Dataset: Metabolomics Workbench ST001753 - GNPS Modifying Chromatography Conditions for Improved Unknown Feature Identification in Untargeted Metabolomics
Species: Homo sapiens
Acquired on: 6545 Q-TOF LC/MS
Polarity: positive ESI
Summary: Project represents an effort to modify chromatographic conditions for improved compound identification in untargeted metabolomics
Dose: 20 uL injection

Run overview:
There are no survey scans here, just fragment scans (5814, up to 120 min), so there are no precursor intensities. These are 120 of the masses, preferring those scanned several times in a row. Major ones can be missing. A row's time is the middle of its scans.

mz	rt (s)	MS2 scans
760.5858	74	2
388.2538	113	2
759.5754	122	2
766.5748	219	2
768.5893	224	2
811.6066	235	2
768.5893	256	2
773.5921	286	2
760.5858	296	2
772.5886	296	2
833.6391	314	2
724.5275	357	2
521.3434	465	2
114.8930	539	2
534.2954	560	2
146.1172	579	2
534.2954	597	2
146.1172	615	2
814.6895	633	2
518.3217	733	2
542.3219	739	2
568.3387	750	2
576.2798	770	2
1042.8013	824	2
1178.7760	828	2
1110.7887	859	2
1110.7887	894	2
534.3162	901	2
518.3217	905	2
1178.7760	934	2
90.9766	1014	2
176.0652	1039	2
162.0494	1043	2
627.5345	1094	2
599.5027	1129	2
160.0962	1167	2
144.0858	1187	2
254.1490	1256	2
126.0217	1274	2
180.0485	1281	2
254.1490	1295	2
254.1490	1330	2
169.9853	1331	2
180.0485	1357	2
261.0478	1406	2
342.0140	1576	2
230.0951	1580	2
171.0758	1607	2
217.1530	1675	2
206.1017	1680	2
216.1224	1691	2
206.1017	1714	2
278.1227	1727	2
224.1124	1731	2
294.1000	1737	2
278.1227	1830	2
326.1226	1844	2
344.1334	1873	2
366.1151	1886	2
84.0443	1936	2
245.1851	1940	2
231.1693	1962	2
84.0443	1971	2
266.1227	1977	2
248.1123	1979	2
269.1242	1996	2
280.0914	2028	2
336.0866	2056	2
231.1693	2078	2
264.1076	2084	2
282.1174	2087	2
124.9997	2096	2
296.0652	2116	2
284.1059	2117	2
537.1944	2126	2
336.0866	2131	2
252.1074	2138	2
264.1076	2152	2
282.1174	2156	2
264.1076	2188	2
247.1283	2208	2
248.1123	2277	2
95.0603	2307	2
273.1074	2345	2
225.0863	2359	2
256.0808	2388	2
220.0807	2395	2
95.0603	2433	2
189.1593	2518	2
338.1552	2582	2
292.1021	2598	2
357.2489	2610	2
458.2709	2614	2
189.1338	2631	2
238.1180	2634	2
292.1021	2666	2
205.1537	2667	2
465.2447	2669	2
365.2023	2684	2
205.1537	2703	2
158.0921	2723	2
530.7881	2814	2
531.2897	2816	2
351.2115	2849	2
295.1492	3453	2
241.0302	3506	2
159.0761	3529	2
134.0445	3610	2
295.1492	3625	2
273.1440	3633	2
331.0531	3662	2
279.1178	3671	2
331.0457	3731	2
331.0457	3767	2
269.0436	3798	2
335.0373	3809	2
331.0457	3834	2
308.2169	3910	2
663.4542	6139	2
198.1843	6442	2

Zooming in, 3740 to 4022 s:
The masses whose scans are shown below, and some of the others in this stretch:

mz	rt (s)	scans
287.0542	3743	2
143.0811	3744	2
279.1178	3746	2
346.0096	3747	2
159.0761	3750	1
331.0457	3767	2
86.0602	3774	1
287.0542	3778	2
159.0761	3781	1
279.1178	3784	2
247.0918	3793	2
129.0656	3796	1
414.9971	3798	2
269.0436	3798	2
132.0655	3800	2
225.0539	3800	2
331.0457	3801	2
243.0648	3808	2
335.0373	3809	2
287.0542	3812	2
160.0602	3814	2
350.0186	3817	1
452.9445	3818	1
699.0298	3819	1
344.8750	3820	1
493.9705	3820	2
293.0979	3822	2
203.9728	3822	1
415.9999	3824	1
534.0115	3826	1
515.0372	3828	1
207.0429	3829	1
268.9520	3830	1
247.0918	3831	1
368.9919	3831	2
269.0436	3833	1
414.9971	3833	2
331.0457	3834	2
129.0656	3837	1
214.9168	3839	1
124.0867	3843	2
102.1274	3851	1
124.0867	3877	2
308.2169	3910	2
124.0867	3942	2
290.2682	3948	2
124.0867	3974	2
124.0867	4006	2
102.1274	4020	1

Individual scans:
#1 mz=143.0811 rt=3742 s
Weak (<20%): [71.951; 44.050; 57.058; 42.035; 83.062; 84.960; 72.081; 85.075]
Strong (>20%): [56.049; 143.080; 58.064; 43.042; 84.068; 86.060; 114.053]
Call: Likely formula C6H10N2O2 ([M+H]+, ion C6H11N2O2+).
Candidates for C6H10N2O2 [M+H]+, with the chance of each: 1,5,6,7,8,8a-hexahydro-[1,3]oxazolo[3,4-a]pyrazin-3-one, O=C1OCC2CNCCN12 (0.19); O=C([O-])C[N+]1=CCNCC1 (in silico) (0.04); none of these (0.77)

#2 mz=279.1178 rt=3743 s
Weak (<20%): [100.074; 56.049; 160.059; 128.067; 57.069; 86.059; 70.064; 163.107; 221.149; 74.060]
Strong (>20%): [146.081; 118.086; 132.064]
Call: Fragment formulas: 146.081 C6H12NO3+, 118.086 C5H12NO2+. Likely Hydroxyethylethylenediaminetriacetic acid, O=C(O)CN(CCO)CCN(CC(=O)O)CC(=O)O (C10H18N2O7, [M+H]+).
Candidates for C10H18N2O7 [M+H]+, with the chance of each: Hydroxyethylethylenediaminetriacetic acid, O=C(O)CN(CCO)CCN(CC(=O)O)CC(=O)O (0.79); none of these (0.21)

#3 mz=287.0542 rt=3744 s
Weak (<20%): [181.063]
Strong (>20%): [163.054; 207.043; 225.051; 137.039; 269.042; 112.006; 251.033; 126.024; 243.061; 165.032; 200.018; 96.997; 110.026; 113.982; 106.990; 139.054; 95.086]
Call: Fragments: 163.054 C13H7+, 139.054 C11H7+. Best ion formula, uncertain: C15H11O6+.

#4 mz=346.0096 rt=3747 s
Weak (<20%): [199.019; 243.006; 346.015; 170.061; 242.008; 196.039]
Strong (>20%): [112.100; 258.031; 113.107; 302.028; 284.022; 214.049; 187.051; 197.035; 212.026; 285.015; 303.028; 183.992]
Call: By mass alone: 113.107 C6H13N2+.

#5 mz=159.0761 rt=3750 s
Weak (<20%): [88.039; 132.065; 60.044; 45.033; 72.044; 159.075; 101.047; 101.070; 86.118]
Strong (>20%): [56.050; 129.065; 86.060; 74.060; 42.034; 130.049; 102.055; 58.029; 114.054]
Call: Assigned product ions: 129.065 C5H9N2O2+, 86.060 C4H8NO+, 56.050 C3H6N+. Ion formula C6H11N2O3+; adduct and structure open. Class: Carboxylic acids and derivatives.
Candidates for C6H10N2O3 [M+H]+, with the chance of each: 2-[cyanomethyl(2-hydroxyethyl)amino]acetic acid, N#CCN(CCO)CC(=O)O (0.13); none of these (0.87)

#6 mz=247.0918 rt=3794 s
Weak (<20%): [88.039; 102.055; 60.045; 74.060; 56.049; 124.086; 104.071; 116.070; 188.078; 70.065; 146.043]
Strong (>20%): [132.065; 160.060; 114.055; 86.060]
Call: Assigned ions: 160.060 C6H10NO4+, 132.065 C5H10NO3+, 114.055 C5H8NO2+, 102.055 C4H8NO2+, 88.039 C3H6NO2+, 86.060 C4H8NO+. Ion formula C9H15N2O6+; adduct and structure open.
Candidates, with the chance of each: O=C(O)CN(CO)CCN(CC(=O)O)CC(=O)O as [M+H-H2O]+ (0.17); C=[N+](CCN(CC(=O)O)CC(=O)O)CC(=O)O as [M]+ (0.06); none of these (0.77)

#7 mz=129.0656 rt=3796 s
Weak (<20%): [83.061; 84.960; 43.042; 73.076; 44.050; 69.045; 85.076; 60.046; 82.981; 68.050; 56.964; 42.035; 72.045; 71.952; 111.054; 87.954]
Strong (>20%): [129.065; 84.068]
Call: Likely formula C5H8N2O2 ([M+H]+, ion C5H9N2O2+). Class: Carboxylic acids and derivatives.
Candidates for C5H8N2O2 [M+H]+, with the chance of each: 2-(4,5-dihydroimidazol-1-yl)acetic acid, O=C(O)CN1C=NCC1 (in silico) (0.13); 1,2,3,6-tetrahydropyrazine-5-carboxylic acid, O=C(O)C1=NCCNC1 (0.05); 3-methyl-4,5-dihydroimidazole-4-carboxylic acid, CN1C=NCC1C(=O)O (0.04); 1-methyl-4,5-dihydroimidazole-4-carboxylic acid, CN1C=NC(C(=O)O)C1 (0.04); none of these (0.74)

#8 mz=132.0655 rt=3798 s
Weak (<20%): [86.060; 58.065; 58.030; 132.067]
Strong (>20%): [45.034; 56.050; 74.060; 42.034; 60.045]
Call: Assigned ions: 86.060 C4H8NO+, 74.060 C3H8NO+, 60.045 C2H6NO+, 56.050 C3H6N+, 45.034 C2H5O+, 42.034 C2H4N+. Likely formula C5H9NO3 ([M+H]+, ion C5H10NO3+).
Candidates for C5H9NO3 [M+H]+, with the chance of each: 3-(2-hydroxyethyl)-1,3-oxazolidin-5-one, O=C1CN(CCO)CO1 (0.06); 2-(1,3-oxazolidin-3-yl)acetic acid, O=C(O)CN1CCOC1 (0.06); none of these (0.88)

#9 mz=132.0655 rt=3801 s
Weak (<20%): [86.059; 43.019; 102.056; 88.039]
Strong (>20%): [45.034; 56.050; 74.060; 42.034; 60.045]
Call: Assigned ions: 74.060 C3H8NO+, 56.050 C3H6N+, 45.034 C2H5O+. Likely formula C5H9NO3 ([M+H]+, ion C5H10NO3+).
Candidates for C5H9NO3 [M+H]+, with the chance of each: 3-(2-hydroxyethyl)-1,3-oxazolidin-5-one, O=C1CN(CCO)CO1 (0.06); 2-(1,3-oxazolidin-3-yl)acetic acid, O=C(O)CN1CCOC1 (0.06); none of these (0.88)

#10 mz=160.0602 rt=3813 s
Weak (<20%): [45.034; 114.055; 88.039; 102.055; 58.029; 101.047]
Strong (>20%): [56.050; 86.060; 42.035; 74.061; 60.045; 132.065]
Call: Fragments: 86.060 C4H8NO+, 56.050 C3H6N+, 42.035 C2H4N+. Likely formula C6H9NO4 ([M+H]+, ion C6H10NO4+). Class: Carboxylic acids and derivatives.
Candidates, with the chance of each: 2-(2-oxomorpholin-4-yl)acetic acid, O=C(O)CN1CCOC(=O)C1 as [M+H]+ (0.24); N-(2-hydroxyethyl)iminodiacetic acid, O=C(O)CN(CCO)CC(=O)O as [M+H-H2O]+ (0.23); 4-(2-hydroxyethyl)morpholine-2,5-dione, O=C1CN(CCO)C(=O)CO1 as [M+H]+ (0.07); none of these (0.46)

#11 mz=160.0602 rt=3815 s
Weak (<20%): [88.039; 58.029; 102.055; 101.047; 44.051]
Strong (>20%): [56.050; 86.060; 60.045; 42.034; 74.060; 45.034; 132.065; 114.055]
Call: Peaks explained: 86.060 C4H8NO+, 56.050 C3H6N+. Likely formula C6H9NO4 ([M+H]+, ion C6H10NO4+). Class: Carboxylic acids and derivatives.
Candidates, with the chance of each: 2-(2-oxomorpholin-4-yl)acetic acid, O=C(O)CN1CCOC(=O)C1 as [M+H]+ (0.24); N-(2-hydroxyethyl)iminodiacetic acid, O=C(O)CN(CCO)CC(=O)O as [M+H-H2O]+ (0.23); 4-(2-hydroxyethyl)morpholine-2,5-dione, O=C1CN(CCO)C(=O)CO1 as [M+H]+ (0.07); none of these (0.46)

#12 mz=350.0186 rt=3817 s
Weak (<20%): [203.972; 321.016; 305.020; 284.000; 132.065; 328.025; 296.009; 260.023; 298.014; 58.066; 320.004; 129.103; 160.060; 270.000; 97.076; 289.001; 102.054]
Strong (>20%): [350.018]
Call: Peaks explained: 305.020 C7H11ClFN2O8+, 270.000 C7H9ClNO8+, 260.023 C6H9ClF2N3O4+, 160.060 C6H10NO4+, 132.065 C5H10NO3+, 58.066 C3H8N+. Best formula C8H10ClF2N3O8 as [M+H]+; not identified further.

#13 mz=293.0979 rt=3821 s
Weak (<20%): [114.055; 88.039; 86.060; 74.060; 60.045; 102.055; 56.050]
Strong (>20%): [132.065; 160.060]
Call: C10H16N2O8, seen as [M+H]+. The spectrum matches EDTA, O=C(O)CN(CCN(CC(=O)O)CC(=O)O)CC(=O)O (MSI level 2).

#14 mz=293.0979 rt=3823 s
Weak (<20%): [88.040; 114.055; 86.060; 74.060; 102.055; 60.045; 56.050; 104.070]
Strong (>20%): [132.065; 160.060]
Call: [M+H]+, C10H16N2O8, C(C(=O)O)N(CCN(CC(=O)O)CC(=O)O)CC(=O)O, EDTA [level 2]

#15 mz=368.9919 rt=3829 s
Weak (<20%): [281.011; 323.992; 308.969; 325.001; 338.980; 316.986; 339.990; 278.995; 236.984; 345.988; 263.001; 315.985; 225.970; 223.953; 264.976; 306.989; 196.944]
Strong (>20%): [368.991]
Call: Mass differences fit CH2O to 338.980, CO2 to 325.001, C2H4O2 to 308.969.

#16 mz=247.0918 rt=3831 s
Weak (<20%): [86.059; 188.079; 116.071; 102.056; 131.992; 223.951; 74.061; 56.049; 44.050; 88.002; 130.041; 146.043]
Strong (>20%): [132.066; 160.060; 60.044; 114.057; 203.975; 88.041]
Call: Ion formula C9H15N2O6+; adduct and structure open. Class: Carboxylic acids and derivatives.
Candidates, with the chance of each: O=C(O)CN(CO)CCN(CC(=O)O)CC(=O)O as [M+H-H2O]+ (0.17); C=[N+](CCN(CC(=O)O)CC(=O)O)CC(=O)O as [M]+ (0.06); none of these (0.77)

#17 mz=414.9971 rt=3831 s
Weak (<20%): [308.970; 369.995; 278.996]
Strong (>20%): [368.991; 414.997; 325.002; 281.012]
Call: Ranked ion formulas (unconfirmed): C15H16BrN2O5S+ 0.08. Mass differences fit CH2O2 to 368.991.

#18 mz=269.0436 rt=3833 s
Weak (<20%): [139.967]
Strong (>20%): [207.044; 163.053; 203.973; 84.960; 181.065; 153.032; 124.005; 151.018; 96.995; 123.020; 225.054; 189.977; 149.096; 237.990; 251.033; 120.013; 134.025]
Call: Peaks explained: 181.065 C13H9O+, 163.053 C13H7+. Best ion formula, uncertain: C15H9O5+. Some main peaks are unassigned, so the spectrum may be mixed.

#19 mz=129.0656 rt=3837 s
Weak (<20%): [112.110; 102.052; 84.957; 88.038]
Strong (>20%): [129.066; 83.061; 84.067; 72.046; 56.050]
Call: Assigned ions: 83.061 C4H7N2+, 56.050 C3H6N+. Likely formula C5H8N2O2 ([M+H]+, ion C5H9N2O2+).
Candidates for C5H8N2O2 [M+H]+, with the chance of each: 2-(4,5-dihydroimidazol-1-yl)acetic acid, O=C(O)CN1C=NCC1 (in silico) (0.13); 1,2,3,6-tetrahydropyrazine-5-carboxylic acid, O=C(O)C1=NCCNC1 (0.05); 3-methyl-4,5-dihydroimidazole-4-carboxylic acid, CN1C=NCC1C(=O)O (0.04); 1-methyl-4,5-dihydroimidazole-4-carboxylic acid, CN1C=NC(C(=O)O)C1 (0.04); none of these (0.74)

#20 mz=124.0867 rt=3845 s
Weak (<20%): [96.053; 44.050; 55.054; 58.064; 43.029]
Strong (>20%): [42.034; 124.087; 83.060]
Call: Fragments: 83.060 C4H7N2+, 44.050 C2H6N+, 42.034 C2H4N+. Ion formula C6H10N3+; adduct and structure open.

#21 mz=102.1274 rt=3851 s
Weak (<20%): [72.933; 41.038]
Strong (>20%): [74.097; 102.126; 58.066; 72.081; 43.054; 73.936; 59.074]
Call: Level 3: C6H15N | [M+H]+ | hexylamine or isomer | C(CCC)CCN

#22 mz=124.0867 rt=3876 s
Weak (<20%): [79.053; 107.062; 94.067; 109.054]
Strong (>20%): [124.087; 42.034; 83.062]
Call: Ion formula C6H10N3+; adduct and structure open. This scan alone may not settle the call.

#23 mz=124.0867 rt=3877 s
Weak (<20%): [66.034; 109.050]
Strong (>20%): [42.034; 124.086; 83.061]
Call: Fragment formulas: 83.061 C4H7N2+, 66.034 C4H4N+, 42.034 C2H4N+. Ion formula C6H10N3+; adduct and structure open.

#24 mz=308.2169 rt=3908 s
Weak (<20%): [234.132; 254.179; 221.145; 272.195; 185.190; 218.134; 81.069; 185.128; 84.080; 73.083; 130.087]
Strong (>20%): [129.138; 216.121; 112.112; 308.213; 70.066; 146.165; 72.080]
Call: Assigned ions: 234.132 C10H20NO5+, 146.165 C7H20N3+, 129.138 C7H17N2+, 112.112 C7H14N+, 72.080 C4H10N+, 70.066 C4H8N+. Best ion formula, uncertain: C13H30N3O5+.

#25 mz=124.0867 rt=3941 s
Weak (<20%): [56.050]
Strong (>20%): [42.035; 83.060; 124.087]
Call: Assigned ions: 83.060 C4H7N2+, 56.050 C3H6N+, 42.035 C2H4N+. Ion formula C6H10N3+; adduct and structure open.

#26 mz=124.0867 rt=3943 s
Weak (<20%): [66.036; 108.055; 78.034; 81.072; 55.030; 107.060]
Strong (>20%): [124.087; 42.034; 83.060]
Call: Assigned product ions: 108.055 C5H6N3+, 107.060 C6H7N2+, 83.060 C4H7N2+, 78.034 C5H4N+, 55.030 C2H3N2+, 42.034 C2H4N+. Ion formula C6H10N3+; adduct and structure open.

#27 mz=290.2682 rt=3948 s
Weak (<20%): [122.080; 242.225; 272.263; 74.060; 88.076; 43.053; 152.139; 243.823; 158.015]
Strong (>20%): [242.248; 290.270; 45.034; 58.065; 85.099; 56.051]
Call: Fragment formulas: 242.248 C15H32NO+, 58.065 C3H8N+, 45.034 C2H5O+. Ion formula C16H36NO3+; adduct and structure open.

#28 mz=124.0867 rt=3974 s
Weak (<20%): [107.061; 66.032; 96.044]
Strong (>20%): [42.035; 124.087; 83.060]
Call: Fragments: 107.061 C6H7N2+, 83.060 C4H7N2+, 42.035 C2H4N+. Ion formula C6H10N3+; adduct and structure open.

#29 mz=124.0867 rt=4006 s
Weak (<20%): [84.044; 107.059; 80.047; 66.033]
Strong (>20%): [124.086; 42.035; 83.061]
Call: Fragment formulas: 83.061 C4H7N2+, 42.035 C2H4N+. Ion formula C6H10N3+; adduct and structure open.

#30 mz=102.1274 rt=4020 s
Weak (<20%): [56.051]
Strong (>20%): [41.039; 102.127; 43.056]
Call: Ion formula C6H16N+; adduct and structure open. Class: Organonitrogen compounds.

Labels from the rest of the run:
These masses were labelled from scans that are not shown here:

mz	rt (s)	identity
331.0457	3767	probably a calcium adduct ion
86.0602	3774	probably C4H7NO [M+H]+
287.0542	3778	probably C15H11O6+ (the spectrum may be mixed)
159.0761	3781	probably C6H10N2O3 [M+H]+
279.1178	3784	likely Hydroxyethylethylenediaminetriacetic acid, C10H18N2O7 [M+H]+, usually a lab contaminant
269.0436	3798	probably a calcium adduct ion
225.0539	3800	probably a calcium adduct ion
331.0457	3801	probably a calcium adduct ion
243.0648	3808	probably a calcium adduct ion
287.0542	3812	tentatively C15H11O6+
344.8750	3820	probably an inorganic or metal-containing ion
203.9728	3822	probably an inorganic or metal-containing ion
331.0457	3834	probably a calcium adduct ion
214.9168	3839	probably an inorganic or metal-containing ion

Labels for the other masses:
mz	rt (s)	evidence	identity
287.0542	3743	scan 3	tentatively C15H11O6+
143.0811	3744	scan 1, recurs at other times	probably C6H10N2O2 [M+H]+ (perhaps background, or a peak's tail)
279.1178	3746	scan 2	likely Hydroxyethylethylenediaminetriacetic acid, C10H18N2O7 [M+H]+, usually a lab contaminant
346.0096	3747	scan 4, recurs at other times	unlabelled (perhaps background, or a peak's tail)
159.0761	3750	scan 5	C6H11N2O3+
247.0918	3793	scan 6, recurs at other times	C9H15N2O6+ (perhaps background, or a peak's tail)
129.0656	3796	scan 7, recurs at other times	probably C5H8N2O2 [M+H]+ (perhaps background, or a peak's tail)
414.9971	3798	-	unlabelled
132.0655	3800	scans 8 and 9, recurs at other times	probably C5H9NO3 [M+H]+ (perhaps background, or a peak's tail)
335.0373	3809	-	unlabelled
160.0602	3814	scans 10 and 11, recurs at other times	probably C6H9NO4 [M+H]+ (perhaps background, or a peak's tail)
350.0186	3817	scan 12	probably C8H10ClF2N3O8 [M+H]+
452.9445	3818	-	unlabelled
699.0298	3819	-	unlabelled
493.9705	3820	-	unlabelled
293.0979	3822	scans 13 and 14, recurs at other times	putatively EDTA, C10H16N2O8 [M+H]+, usually a lab contaminant (perhaps background, or a peak's tail)
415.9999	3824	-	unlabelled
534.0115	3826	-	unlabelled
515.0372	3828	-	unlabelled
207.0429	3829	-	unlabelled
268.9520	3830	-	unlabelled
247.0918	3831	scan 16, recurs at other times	C9H15N2O6+ (perhaps background, or a peak's tail)
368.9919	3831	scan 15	unlabelled
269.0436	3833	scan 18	tentatively C15H9O5+ (the spectrum may be mixed)
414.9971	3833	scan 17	unlabelled
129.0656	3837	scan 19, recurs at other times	probably C5H8N2O2 [M+H]+ (perhaps background, or a peak's tail)
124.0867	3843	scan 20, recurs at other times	C6H10N3+ (perhaps background, or a peak's tail)
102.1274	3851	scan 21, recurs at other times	tentatively hexylamine or an isomer, C6H15N [M+H]+ (perhaps background, or a peak's tail)
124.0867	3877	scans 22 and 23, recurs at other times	probably C6H10N3+ (perhaps background, or a peak's tail)
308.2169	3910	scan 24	tentatively C13H30N3O5+
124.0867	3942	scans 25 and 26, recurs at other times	C6H10N3+ (perhaps background, or a peak's tail)
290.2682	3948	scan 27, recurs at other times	C16H36NO3+ (perhaps background, or a peak's tail)
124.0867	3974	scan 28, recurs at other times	C6H10N3+ (perhaps background, or a peak's tail)
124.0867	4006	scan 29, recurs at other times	C6H10N3+ (perhaps background, or a peak's tail)
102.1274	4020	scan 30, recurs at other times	C6H16N+ (perhaps background, or a peak's tail)